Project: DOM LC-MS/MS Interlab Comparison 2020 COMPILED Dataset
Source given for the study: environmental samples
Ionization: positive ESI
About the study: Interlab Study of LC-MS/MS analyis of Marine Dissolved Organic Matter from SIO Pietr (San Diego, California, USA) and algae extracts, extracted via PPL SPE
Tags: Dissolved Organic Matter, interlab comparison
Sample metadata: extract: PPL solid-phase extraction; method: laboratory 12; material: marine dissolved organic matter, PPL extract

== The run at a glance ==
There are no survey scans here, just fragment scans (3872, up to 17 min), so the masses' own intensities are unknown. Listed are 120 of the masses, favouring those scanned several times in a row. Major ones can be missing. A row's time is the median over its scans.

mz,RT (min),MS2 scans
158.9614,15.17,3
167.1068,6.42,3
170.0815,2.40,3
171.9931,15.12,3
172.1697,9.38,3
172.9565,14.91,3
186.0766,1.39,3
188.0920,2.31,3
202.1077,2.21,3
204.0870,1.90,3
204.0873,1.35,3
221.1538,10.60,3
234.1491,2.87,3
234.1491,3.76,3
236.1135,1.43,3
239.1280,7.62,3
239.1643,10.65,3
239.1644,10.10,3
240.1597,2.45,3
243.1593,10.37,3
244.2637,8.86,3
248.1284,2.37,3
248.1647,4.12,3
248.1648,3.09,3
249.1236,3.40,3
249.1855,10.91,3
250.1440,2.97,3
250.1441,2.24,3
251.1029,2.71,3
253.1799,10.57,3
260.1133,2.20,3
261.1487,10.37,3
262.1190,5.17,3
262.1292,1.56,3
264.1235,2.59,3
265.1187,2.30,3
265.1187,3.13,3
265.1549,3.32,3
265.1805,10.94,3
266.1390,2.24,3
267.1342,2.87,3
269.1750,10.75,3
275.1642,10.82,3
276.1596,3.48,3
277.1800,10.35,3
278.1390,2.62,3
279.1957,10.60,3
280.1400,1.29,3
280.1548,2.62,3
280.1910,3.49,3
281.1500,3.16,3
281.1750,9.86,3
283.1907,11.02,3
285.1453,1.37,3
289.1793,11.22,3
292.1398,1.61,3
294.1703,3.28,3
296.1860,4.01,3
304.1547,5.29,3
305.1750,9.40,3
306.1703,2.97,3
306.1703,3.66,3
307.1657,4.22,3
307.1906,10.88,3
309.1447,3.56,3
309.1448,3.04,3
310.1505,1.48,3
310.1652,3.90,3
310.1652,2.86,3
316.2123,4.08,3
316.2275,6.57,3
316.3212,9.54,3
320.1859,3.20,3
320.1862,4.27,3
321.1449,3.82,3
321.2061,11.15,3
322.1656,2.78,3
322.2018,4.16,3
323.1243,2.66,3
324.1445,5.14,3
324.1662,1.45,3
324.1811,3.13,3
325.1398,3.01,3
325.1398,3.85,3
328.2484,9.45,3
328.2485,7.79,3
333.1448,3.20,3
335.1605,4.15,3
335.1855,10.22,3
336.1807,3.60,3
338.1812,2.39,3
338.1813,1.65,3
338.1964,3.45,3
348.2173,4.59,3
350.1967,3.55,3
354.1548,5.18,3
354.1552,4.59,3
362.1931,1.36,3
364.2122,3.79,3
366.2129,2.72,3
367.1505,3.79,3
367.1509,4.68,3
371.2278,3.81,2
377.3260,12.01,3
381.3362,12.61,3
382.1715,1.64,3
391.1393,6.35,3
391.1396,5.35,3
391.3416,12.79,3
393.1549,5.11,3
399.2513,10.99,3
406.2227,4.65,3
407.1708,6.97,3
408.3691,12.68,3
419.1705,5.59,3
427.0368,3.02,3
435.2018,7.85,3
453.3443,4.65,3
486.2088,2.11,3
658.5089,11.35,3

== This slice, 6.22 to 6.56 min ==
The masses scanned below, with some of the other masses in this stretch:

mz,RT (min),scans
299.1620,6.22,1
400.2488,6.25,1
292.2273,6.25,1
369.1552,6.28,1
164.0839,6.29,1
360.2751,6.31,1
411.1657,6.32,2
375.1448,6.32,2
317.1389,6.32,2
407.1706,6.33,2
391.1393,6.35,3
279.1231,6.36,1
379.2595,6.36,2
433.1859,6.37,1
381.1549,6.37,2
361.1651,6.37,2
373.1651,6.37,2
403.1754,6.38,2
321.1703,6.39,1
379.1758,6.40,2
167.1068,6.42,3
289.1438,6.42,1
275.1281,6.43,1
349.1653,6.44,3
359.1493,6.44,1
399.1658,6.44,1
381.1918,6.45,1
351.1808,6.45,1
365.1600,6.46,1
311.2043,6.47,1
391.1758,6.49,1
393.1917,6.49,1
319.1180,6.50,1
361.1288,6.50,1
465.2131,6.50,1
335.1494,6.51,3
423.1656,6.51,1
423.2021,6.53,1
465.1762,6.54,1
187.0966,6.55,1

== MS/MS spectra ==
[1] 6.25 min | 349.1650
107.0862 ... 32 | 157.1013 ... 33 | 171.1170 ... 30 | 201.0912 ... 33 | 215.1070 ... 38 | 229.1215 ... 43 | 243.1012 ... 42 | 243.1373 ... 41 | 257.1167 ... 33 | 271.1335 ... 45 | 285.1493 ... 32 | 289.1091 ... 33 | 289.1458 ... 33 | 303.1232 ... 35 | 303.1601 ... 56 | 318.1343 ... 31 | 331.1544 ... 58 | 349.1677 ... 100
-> The ion is C19H25O6+. (p = 1.00).
Peak formulas, by exact mass:
- 107.0862 C8H11+
- 157.1013 C12H13+
- 171.1170 C13H15+
- 201.0912 C13H13O2+
- 215.1070 C14H15O2+
- 243.1012 C15H15O3+
- 271.1335 C17H19O3+ (loss of C2H6O3)
- 285.1493 C18H21O3+ (loss of CH2O2 + H2O)
- 289.1091 C16H17O5+ (loss of C3H8O)
- 289.1458 C17H21O4+ (loss of C2H4O2)
- 303.1232 C17H19O5+ (loss of C2H6O)
- 303.1601 C18H23O4+ (loss of CH2O2)
- 331.1544 C19H23O5+ (loss of H2O)
- 349.1677 precursor

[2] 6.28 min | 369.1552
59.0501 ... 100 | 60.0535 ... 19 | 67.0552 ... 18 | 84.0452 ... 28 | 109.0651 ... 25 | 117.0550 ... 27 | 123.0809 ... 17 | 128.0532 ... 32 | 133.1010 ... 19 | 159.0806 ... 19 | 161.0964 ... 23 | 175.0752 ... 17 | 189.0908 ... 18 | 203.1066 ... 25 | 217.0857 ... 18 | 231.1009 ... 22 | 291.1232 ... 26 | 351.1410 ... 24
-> Likely formula C18H24O8 ([M+H]+, ion C18H25O8+). (p = 0.90).
Peak formulas, by exact mass:
- 59.0501 C3H7O+
- 67.0552 C5H7+
- 109.0651 C7H9O+
- 117.0550 C5H9O3+
- 159.0806 C11H11O+
- 161.0964 C11H13O+
- 175.0752 C11H11O2+
- 189.0908 C12H13O2+
- 203.1066 C13H15O2+
- 217.0857 C13H13O3+
- 291.1232 C16H19O5+ (loss of C2H6O3)

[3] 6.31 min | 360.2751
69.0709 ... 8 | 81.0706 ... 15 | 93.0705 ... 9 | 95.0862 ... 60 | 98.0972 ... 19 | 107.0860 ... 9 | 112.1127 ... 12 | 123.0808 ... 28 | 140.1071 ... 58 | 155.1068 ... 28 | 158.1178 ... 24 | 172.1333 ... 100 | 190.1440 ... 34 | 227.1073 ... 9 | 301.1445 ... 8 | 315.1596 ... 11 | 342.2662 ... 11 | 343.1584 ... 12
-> Likely formula C19H37NO5 ([M+H]+, ion C19H38NO5+). (p = 0.97).
Peak formulas, by exact mass:
- 69.0709 C5H9+
- 81.0706 C6H9+
- 93.0705 C7H9+
- 95.0862 C7H11+
- 98.0972 C6H12N+
- 107.0860 C8H11+
- 112.1127 C7H14N+
- 140.1071 C8H14NO+
- 155.1068 C9H15O2+
- 158.1178 C8H16NO2+
- 172.1333 C9H18NO2+
- 190.1440 C9H20NO3+
- 342.2662 C19H36NO4+ (loss of H2O)

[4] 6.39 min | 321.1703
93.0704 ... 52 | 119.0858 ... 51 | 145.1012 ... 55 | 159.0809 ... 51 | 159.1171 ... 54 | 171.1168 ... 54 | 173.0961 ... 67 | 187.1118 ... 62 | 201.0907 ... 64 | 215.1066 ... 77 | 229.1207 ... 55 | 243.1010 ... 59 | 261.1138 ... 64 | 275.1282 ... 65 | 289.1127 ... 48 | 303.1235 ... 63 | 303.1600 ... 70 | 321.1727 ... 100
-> Likely formula C18H24O5 ([M+H]+, ion C18H25O5+). (p = 0.83).
Peak formulas, by exact mass:
- 93.0704 C7H9+
- 119.0858 C9H11+
- 145.1012 C11H13+
- 159.0809 C11H11O+
- 159.1171 C12H15+
- 171.1168 C13H15+
- 173.0961 C12H13O+
- 187.1118 C13H15O+
- 201.0907 C13H13O2+
- 215.1066 C14H15O2+
- 261.1138 C15H17O4+ (loss of C3H8O)
- 275.1282 C16H19O4+ (loss of C2H6O)
- 303.1600 C18H23O4+ (loss of H2O)
- 321.1727 precursor

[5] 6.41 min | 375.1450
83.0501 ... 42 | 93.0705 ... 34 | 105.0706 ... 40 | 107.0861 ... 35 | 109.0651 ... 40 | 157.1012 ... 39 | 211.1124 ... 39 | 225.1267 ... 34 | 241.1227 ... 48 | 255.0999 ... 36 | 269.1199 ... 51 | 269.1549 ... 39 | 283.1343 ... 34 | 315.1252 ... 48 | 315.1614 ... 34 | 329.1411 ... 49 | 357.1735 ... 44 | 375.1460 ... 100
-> Likely formula C20H22O7 ([M+H]+, ion C20H23O7+). (p = 0.82).
Peak formulas, by exact mass:
- 83.0501 C5H7O+
- 93.0705 C7H9+
- 105.0706 C8H9+
- 107.0861 C8H11+
- 109.0651 C7H9O+
- 157.1012 C12H13+
- 211.1124 C15H15O+
- 241.1227 C16H17O2+
- 269.1549 C18H21O2+
- 283.1343 C18H19O3+ (loss of C2H4O4)
- 315.1252 C18H19O5+ (loss of C2H4O2)
- 329.1411 C19H21O5+ (loss of CH2O2)
- 375.1460 precursor

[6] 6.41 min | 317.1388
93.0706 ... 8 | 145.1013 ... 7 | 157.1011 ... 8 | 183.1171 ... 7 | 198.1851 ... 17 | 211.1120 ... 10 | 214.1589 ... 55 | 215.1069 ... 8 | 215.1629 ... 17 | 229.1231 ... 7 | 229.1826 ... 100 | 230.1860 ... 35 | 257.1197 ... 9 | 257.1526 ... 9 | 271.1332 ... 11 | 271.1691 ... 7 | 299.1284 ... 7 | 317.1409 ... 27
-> The ion is C18H21O5+. A better scan would help confirm this.

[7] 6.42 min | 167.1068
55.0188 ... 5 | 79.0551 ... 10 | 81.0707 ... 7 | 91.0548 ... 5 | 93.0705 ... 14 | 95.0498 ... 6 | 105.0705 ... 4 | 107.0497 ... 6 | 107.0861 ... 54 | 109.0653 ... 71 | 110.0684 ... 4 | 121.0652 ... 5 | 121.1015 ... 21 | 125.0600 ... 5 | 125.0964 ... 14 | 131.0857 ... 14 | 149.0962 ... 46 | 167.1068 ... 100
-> The ion is C10H15O2+. (p = 1.00).
Peak formulas, by exact mass:
- 55.0188 C3H3O+
- 79.0551 C6H7+ (loss of C4H8O2)
- 81.0707 C6H9+ (loss of C4H6O2)
- 91.0548 C7H7+ (loss of C3H8O2)
- 93.0705 C7H9+ (loss of C3H6O2)
- 95.0498 C6H7O+ (loss of C4H8O)
- 105.0705 C8H9+ (loss of C2H6O2)
- 107.0497 C7H7O+ (loss of C3H8O)
- 107.0861 C8H11+ (loss of C2H4O2)
- 109.0653 C7H9O+ (loss of C3H6O)
- 121.0652 C8H9O+ (loss of C2H6O)
- 125.0600 C7H9O2+ (loss of C3H6)
- 125.0964 C8H13O+ (loss of C2H2O)
- 131.0857 C10H11+ (loss of 2 H2O)
- 149.0962 C10H13O+ (loss of H2O)
- 167.1068 precursor

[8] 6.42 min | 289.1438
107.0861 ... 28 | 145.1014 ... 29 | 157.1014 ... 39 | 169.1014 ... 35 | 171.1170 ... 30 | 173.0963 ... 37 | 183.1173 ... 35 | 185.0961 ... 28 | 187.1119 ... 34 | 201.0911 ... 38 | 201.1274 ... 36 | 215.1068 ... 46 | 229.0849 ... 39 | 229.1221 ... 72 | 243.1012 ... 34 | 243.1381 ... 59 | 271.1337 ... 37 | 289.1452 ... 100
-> The ion is C17H21O4+. (p = 1.00).
Peak formulas, by exact mass:
- 107.0861 C8H11+
- 145.1014 C11H13+
- 157.1014 C12H13+
- 169.1014 C13H13+
- 171.1170 C13H15+
- 173.0963 C12H13O+
- 183.1173 C14H15+
- 185.0961 C13H13O+
- 187.1119 C13H15O+
- 201.0911 C13H13O2+ (loss of C4H8O2)
- 201.1274 C14H17O+ (loss of C3H4O3)
- 215.1068 C14H15O2+ (loss of C3H6O2)
- 229.1221 C15H17O2+ (loss of C2H4O2)
- 243.1012 C15H15O3+ (loss of C2H6O)
- 243.1381 C16H19O2+ (loss of CH2O2)
- 271.1337 C17H19O3+ (loss of H2O)
- 289.1452 precursor

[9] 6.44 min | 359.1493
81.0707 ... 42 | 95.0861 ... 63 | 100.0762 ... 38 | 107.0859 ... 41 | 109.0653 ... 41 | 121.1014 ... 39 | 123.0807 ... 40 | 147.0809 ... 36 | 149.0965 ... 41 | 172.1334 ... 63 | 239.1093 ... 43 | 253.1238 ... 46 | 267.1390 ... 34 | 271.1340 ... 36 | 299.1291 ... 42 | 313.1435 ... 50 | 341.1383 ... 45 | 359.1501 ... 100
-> The ion is C20H23O6+. (p = 0.99).
Peak formulas, by exact mass:
- 81.0707 C6H9+
- 95.0861 C7H11+
- 107.0859 C8H11+
- 109.0653 C7H9O+
- 147.0809 C10H11O+
- 149.0965 C10H13O+
- 253.1238 C17H17O2+
- 267.1390 C18H19O2+ (loss of C2H4O4)
- 271.1340 C17H19O3+ (loss of C3H4O3)
- 299.1291 C18H19O4+ (loss of C2H4O2)
- 313.1435 C19H21O4+ (loss of CH2O2)
- 341.1383 C20H21O5+ (loss of H2O)
- 359.1501 precursor

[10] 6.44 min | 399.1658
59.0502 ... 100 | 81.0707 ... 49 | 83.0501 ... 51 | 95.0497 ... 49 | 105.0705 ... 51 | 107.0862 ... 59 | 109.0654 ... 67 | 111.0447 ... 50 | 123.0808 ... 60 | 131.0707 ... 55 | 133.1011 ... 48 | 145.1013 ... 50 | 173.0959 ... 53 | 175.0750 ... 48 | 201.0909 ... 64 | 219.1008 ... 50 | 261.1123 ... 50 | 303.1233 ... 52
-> Likely formula C19H26O9 ([M+H]+, ion C19H27O9+). (p = 0.98).
Peak formulas, by exact mass:
- 59.0502 C3H7O+
- 81.0707 C6H9+
- 83.0501 C5H7O+
- 95.0497 C6H7O+
- 105.0705 C8H9+
- 107.0862 C8H11+
- 109.0654 C7H9O+
- 111.0447 C6H7O2+
- 131.0707 C6H11O3+
- 145.1013 C11H13+
- 173.0959 C12H13O+
- 175.0750 C11H11O2+
- 201.0909 C13H13O2+
- 261.1123 C15H17O4+
- 303.1233 C17H19O5+

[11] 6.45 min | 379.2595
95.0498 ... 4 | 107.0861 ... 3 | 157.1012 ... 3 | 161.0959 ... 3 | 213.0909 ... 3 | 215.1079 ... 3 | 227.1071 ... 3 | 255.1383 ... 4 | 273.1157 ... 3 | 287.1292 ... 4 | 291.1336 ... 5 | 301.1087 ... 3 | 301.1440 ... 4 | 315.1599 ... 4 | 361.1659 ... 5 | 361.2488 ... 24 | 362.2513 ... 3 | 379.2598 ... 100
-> Ion formula probably C21H35N2O4+.

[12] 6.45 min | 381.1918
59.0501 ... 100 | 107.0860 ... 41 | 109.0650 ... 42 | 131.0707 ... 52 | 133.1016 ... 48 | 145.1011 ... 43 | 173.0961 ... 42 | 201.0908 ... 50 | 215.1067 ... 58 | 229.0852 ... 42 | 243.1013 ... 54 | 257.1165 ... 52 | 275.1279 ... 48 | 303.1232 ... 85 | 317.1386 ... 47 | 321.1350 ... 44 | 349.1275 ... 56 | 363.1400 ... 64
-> Likely formula C20H28O7 ([M+H]+, ion C20H29O7+). (p = 0.96).
Peak formulas, by exact mass:
- 59.0501 C3H7O+
- 107.0860 C8H11+
- 109.0650 C7H9O+
- 131.0707 C6H11O3+
- 145.1011 C11H13+
- 173.0961 C12H13O+
- 201.0908 C13H13O2+
- 215.1067 C14H15O2+
- 275.1279 C16H19O4+
- 303.1232 C17H19O5+
- 317.1386 C18H21O5+
- 321.1350 C17H21O6+ (loss of C3H8O)

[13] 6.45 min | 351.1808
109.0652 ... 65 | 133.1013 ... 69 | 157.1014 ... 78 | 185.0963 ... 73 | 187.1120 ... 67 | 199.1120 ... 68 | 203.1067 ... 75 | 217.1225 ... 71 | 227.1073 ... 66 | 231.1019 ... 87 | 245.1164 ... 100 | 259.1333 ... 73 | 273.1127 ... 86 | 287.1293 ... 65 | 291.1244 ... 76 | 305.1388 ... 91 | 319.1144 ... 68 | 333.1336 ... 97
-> Likely formula C19H26O6 ([M+H]+, ion C19H27O6+). (p = 0.85).
Peak formulas, by exact mass:
- 109.0652 C7H9O+
- 157.1014 C12H13+
- 185.0963 C13H13O+
- 187.1120 C13H15O+
- 199.1120 C14H15O+
- 203.1067 C13H15O2+
- 217.1225 C14H17O2+
- 231.1019 C14H15O3+
- 259.1333 C16H19O3+ (loss of C3H8O3)
- 273.1127 C16H17O4+
- 287.1293 C17H19O4+
- 291.1244 C16H19O5+ (loss of C3H8O)
- 305.1388 C17H21O5+ (loss of C2H6O)

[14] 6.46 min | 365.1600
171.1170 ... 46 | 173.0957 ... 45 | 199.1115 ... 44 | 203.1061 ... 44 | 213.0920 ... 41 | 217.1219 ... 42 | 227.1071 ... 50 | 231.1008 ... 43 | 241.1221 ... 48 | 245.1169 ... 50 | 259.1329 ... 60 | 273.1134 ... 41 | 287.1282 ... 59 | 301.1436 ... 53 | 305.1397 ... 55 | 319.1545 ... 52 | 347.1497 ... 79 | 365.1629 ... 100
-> Likely formula C19H24O7 ([M+H]+, ion C19H25O7+). (p = 0.91).
Peak formulas, by exact mass:
- 171.1170 C13H15+
- 199.1115 C14H15O+
- 213.0920 C14H13O2+
- 227.1071 C15H15O2+
- 241.1221 C16H17O2+
- 245.1169 C15H17O3+
- 259.1329 C16H19O3+
- 273.1134 C16H17O4+ (loss of C3H8O3)
- 287.1282 C17H19O4+ (loss of C2H6O3)
- 301.1436 C18H21O4+ (loss of CH2O2 + H2O)
- 305.1397 C17H21O5+ (loss of C2H4O2)
- 319.1545 C18H23O5+ (loss of CH2O2)
- 347.1497 C19H23O6+ (loss of H2O)
- 365.1629 precursor

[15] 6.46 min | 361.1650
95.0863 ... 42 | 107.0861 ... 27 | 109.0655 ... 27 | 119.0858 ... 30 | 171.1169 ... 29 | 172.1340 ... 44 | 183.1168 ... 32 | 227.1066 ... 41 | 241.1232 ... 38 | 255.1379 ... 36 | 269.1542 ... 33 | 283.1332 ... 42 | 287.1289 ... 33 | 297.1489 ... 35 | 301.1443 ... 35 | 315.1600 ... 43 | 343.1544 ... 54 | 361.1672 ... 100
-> The ion is C20H25O6+. (p = 1.00).
Peak formulas, by exact mass:
- 95.0863 C7H11+
- 107.0861 C8H11+
- 109.0655 C7H9O+
- 119.0858 C9H11+
- 171.1169 C13H15+
- 183.1168 C14H15+
- 227.1066 C15H15O2+
- 241.1232 C16H17O2+
- 255.1379 C17H19O2+
- 269.1542 C18H21O2+ (loss of C2H4O4)
- 283.1332 C18H19O3+ (loss of C2H6O3)
- 287.1289 C17H19O4+ (loss of C3H6O2)
- 297.1489 C19H21O3+ (loss of CH2O2 + H2O)
- 301.1443 C18H21O4+ (loss of C2H4O2)
- 315.1600 C19H23O4+ (loss of CH2O2)
- 343.1544 C20H23O5+ (loss of H2O)
- 361.1672 precursor

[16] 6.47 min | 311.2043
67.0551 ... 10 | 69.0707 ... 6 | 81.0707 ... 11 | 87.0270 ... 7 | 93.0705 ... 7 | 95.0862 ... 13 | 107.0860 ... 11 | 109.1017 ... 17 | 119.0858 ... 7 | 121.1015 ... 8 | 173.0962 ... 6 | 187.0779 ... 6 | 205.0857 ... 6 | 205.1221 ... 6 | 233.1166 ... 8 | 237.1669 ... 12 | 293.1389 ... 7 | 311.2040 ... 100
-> Formula candidates: C18H31O2S+, score 0.74. Assuming C18H31O2S+: assigned ions: 237.1669 C15H25S+, 205.1221 C13H17O2+, 119.0858 C9H11+, 109.1017 C8H13+, 107.0860 C8H11+, 95.0862 C7H11+, 93.0705 C7H9+, 87.0270 C4H7S+, 81.0707 C6H9+, 69.0707 C5H9+, 67.0551 C5H7+. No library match.

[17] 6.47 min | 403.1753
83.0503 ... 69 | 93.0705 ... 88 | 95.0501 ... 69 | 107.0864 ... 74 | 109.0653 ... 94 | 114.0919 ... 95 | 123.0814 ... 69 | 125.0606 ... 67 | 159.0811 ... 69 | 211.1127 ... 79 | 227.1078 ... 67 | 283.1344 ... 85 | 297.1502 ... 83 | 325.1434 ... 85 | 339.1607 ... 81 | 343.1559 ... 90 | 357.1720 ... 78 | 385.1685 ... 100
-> Likely formula C22H26O7 ([M+H]+, ion C22H27O7+). (p = 0.96).
Peak formulas, by exact mass:
- 83.0503 C5H7O+
- 93.0705 C7H9+
- 95.0501 C6H7O+
- 107.0864 C8H11+
- 109.0653 C7H9O+
- 125.0606 C7H9O2+
- 159.0811 C11H11O+
- 211.1127 C15H15O+
- 227.1078 C15H15O2+
- 283.1344 C18H19O3+
- 297.1502 C19H21O3+
- 325.1434 C20H21O4+ (loss of C2H6O3)
- 339.1607 C21H23O4+ (loss of CH2O2 + H2O)
- 343.1559 C20H23O5+ (loss of C2H4O2)
- 357.1720 C21H25O5+ (loss of CH2O2)

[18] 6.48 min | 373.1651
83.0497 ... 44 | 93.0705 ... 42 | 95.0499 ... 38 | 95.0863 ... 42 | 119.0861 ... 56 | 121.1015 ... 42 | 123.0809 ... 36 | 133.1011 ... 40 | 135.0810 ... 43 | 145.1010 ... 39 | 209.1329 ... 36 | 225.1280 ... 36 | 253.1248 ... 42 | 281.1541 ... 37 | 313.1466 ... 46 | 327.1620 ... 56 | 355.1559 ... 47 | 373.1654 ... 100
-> The ion is C21H25O6+. (p = 1.00).
Peak formulas, by exact mass:
- 83.0497 C5H7O+
- 93.0705 C7H9+
- 95.0499 C6H7O+
- 95.0863 C7H11+
- 119.0861 C9H11+
- 135.0810 C9H11O+
- 145.1010 C11H13+
- 209.1329 C16H17+
- 225.1280 C16H17O+
- 281.1541 C19H21O2+ (loss of C2H4O4)
- 327.1620 C20H23O4+ (loss of CH2O2)
- 355.1559 C21H23O5+ (loss of H2O)
- 373.1654 precursor

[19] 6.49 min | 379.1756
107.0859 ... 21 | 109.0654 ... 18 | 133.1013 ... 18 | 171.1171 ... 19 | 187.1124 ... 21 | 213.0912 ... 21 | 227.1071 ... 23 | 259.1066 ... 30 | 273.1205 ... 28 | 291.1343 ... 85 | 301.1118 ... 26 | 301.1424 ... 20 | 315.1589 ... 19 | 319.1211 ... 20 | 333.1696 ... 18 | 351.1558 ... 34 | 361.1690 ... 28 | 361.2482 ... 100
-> Likely formula C20H26O7 ([M+H]+, ion C20H27O7+). (p = 0.96).
Peak formulas, by exact mass:
- 107.0859 C8H11+
- 109.0654 C7H9O+
- 171.1171 C13H15+
- 187.1124 C13H15O+
- 213.0912 C14H13O2+
- 227.1071 C15H15O2+
- 315.1589 C19H23O4+ (loss of CH2O2 + H2O)
- 333.1696 C19H25O5+ (loss of CH2O2)

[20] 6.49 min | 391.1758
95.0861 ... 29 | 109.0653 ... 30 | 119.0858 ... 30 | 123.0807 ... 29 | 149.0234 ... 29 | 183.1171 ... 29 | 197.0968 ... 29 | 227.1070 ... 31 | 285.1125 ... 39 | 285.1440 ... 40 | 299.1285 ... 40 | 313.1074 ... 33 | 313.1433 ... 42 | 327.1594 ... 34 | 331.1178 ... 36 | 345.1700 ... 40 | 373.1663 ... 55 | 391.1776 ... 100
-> Likely formula C21H26O7 ([M+H]+, ion C21H27O7+). (p = 0.96).
Ranked candidates for C21H26O7 [M+H]+:
- Salvinorin B, COC(=O)C1CC(O)C(=O)C2C1(C)CCC1C(=O)OC(c3ccoc3)CC12C, p=10%
- something else, p=90%
Peak formulas, by exact mass:
- 95.0861 C7H11+
- 109.0653 C7H9O+
- 119.0858 C9H11+
- 149.0234 C8H5O3+
- 183.1171 C14H15+
- 197.0968 C14H13O+
- 227.1070 C15H15O2+
- 285.1125 C17H17O4+
- 299.1285 C18H19O4+ (loss of C3H8O3)
- 313.1074 C18H17O5+
- 313.1433 C19H21O4+ (loss of C2H6O3)
- 327.1594 C20H23O4+ (loss of CH2O2 + H2O)
- 331.1178 C18H19O6+ (loss of C3H8O)
- 345.1700 C20H25O5+ (loss of CH2O2)
- 373.1663 C21H25O6+ (loss of H2O)
- 391.1776 precursor

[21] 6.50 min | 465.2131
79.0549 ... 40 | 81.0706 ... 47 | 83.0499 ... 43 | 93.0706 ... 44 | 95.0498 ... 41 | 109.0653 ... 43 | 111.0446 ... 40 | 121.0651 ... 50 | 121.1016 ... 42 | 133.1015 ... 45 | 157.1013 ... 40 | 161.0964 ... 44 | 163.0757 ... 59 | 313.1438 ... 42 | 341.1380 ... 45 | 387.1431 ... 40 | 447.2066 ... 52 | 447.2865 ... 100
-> Likely formula C24H32O9 ([M+H]+, ion C24H33O9+). (p = 0.84).
Peak formulas, by exact mass:
- 79.0549 C6H7+
- 81.0706 C6H9+
- 83.0499 C5H7O+
- 93.0706 C7H9+
- 95.0498 C6H7O+
- 109.0653 C7H9O+
- 111.0446 C6H7O2+
- 121.0651 C8H9O+
- 157.1013 C12H13+
- 161.0964 C11H13O+
- 163.0757 C10H11O2+
- 313.1438 C19H21O4+

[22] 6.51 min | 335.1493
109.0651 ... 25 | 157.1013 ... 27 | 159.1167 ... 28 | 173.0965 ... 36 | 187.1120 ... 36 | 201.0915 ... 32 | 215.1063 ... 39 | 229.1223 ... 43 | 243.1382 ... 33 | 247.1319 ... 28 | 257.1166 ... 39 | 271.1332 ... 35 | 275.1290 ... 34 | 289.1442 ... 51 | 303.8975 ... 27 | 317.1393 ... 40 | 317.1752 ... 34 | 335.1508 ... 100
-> The ion is C18H23O6+. (p = 1.00).
Peak formulas, by exact mass:
- 109.0651 C7H9O+
- 157.1013 C12H13+
- 159.1167 C12H15+
- 173.0965 C12H13O+
- 187.1120 C13H15O+
- 201.0915 C13H13O2+
- 215.1063 C14H15O2+
- 229.1223 C15H17O2+
- 243.1382 C16H19O2+ (loss of C2H4O4)
- 271.1332 C17H19O3+ (loss of CH2O2 + H2O)
- 275.1290 C16H19O4+ (loss of C2H4O2)
- 289.1442 C17H21O4+ (loss of CH2O2)
- 317.1393 C18H21O5+ (loss of H2O)
- 335.1508 precursor

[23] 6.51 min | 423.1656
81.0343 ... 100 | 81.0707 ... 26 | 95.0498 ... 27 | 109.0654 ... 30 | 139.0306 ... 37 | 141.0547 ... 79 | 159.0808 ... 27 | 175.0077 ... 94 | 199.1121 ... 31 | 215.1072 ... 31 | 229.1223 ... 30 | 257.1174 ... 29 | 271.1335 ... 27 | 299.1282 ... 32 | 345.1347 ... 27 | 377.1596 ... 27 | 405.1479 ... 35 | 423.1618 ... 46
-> Ion formula probably C21H27O9+. (p = 0.87).
Peak formulas, by exact mass:
- 81.0343 C5H5O+
- 81.0707 C6H9+
- 95.0498 C6H7O+
- 109.0654 C7H9O+
- 141.0547 C7H9O3+
- 159.0808 C11H11O+
- 199.1121 C14H15O+
- 215.1072 C14H15O2+
- 229.1223 C15H17O2+
- 257.1174 C16H17O3+
- 271.1335 C17H19O3+
- 299.1282 C18H19O4+
- 345.1347 C19H21O6+ (loss of C2H6O3)
- 377.1596 C20H25O7+ (loss of CH2O2)
- 423.1618 precursor

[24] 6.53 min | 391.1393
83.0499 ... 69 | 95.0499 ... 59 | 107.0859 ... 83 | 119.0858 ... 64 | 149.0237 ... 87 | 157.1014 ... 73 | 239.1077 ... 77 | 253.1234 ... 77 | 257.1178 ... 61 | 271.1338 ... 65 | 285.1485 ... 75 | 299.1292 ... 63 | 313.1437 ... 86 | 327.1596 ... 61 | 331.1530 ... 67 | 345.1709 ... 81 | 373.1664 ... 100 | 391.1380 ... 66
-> Ion formula probably C20H23O8+. (p = 0.67).
Peak formulas, by exact mass:
- 83.0499 C5H7O+
- 95.0499 C6H7O+
- 107.0859 C8H11+
- 119.0858 C9H11+
- 149.0237 C8H5O3+
- 157.1014 C12H13+
- 239.1077 C16H15O2+
- 253.1234 C17H17O2+
- 257.1178 C16H17O3+
- 271.1338 C17H19O3+
- 285.1485 C18H21O3+
- 299.1292 C18H19O4+ (loss of C2H4O4)
- 313.1437 C19H21O4+ (loss of CH2O4)
- 391.1380 precursor

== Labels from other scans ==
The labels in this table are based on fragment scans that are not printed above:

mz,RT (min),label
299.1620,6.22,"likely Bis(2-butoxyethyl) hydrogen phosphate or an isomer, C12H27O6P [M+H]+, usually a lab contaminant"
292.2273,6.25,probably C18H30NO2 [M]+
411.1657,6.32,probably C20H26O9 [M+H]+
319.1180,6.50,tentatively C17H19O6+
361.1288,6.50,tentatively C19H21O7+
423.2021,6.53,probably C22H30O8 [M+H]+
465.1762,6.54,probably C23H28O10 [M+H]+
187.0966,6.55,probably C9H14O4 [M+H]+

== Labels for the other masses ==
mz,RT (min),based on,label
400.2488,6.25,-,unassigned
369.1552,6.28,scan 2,probably C18H24O8 [M+H]+
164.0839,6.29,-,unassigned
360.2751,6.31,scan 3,probably C19H37NO5 [M+H]+
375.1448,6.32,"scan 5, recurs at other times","probably C20H22O7 [M+H]+ (perhaps background, or a peak's tail)"
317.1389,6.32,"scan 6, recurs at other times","probably C18H21O5+ (perhaps background, or a peak's tail)"
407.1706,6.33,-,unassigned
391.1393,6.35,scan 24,tentatively C20H23O8+
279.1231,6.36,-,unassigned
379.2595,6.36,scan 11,tentatively C21H35N2O4+
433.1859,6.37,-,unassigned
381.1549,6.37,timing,probably [M+H-H2O]+ of the molecule that gives 399.1658 (C19H26O9)
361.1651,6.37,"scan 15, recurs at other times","C20H25O6+ (perhaps background, or a peak's tail)"
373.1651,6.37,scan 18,C21H25O6+
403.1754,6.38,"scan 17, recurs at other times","probably C22H26O7 [M+H]+ (perhaps background, or a peak's tail)"
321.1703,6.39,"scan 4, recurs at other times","probably C18H24O5 [M+H]+ (perhaps background, or a peak's tail)"
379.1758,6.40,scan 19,probably C20H26O7 [M+H]+
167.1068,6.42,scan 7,C10H15O2+
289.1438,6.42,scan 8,C17H21O4+
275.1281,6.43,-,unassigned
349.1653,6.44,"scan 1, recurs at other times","C19H25O6+ (perhaps background, or a peak's tail)"
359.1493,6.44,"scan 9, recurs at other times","C20H23O6+ (perhaps background, or a peak's tail)"
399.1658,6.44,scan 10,probably C19H26O9 [M+H]+
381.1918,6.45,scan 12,probably C20H28O7 [M+H]+
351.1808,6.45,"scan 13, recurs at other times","probably C19H26O6 [M+H]+ (perhaps background, or a peak's tail)"
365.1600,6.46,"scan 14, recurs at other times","probably C19H24O7 [M+H]+ (perhaps background, or a peak's tail)"
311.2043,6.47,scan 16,unassigned
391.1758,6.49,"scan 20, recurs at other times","probably C21H26O7 [M+H]+ (perhaps background, or a peak's tail)"
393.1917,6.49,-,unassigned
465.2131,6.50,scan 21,probably C24H32O9 [M+H]+
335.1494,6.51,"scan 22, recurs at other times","C18H23O6+ (perhaps background, or a peak's tail)"
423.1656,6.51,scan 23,tentatively C21H27O9+

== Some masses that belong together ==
- At 6.44 min, 2 masses probably come from one molecule, C19H26O9: 399.1658 [M+H]+ and 381.1549 [M+H-H2O]+.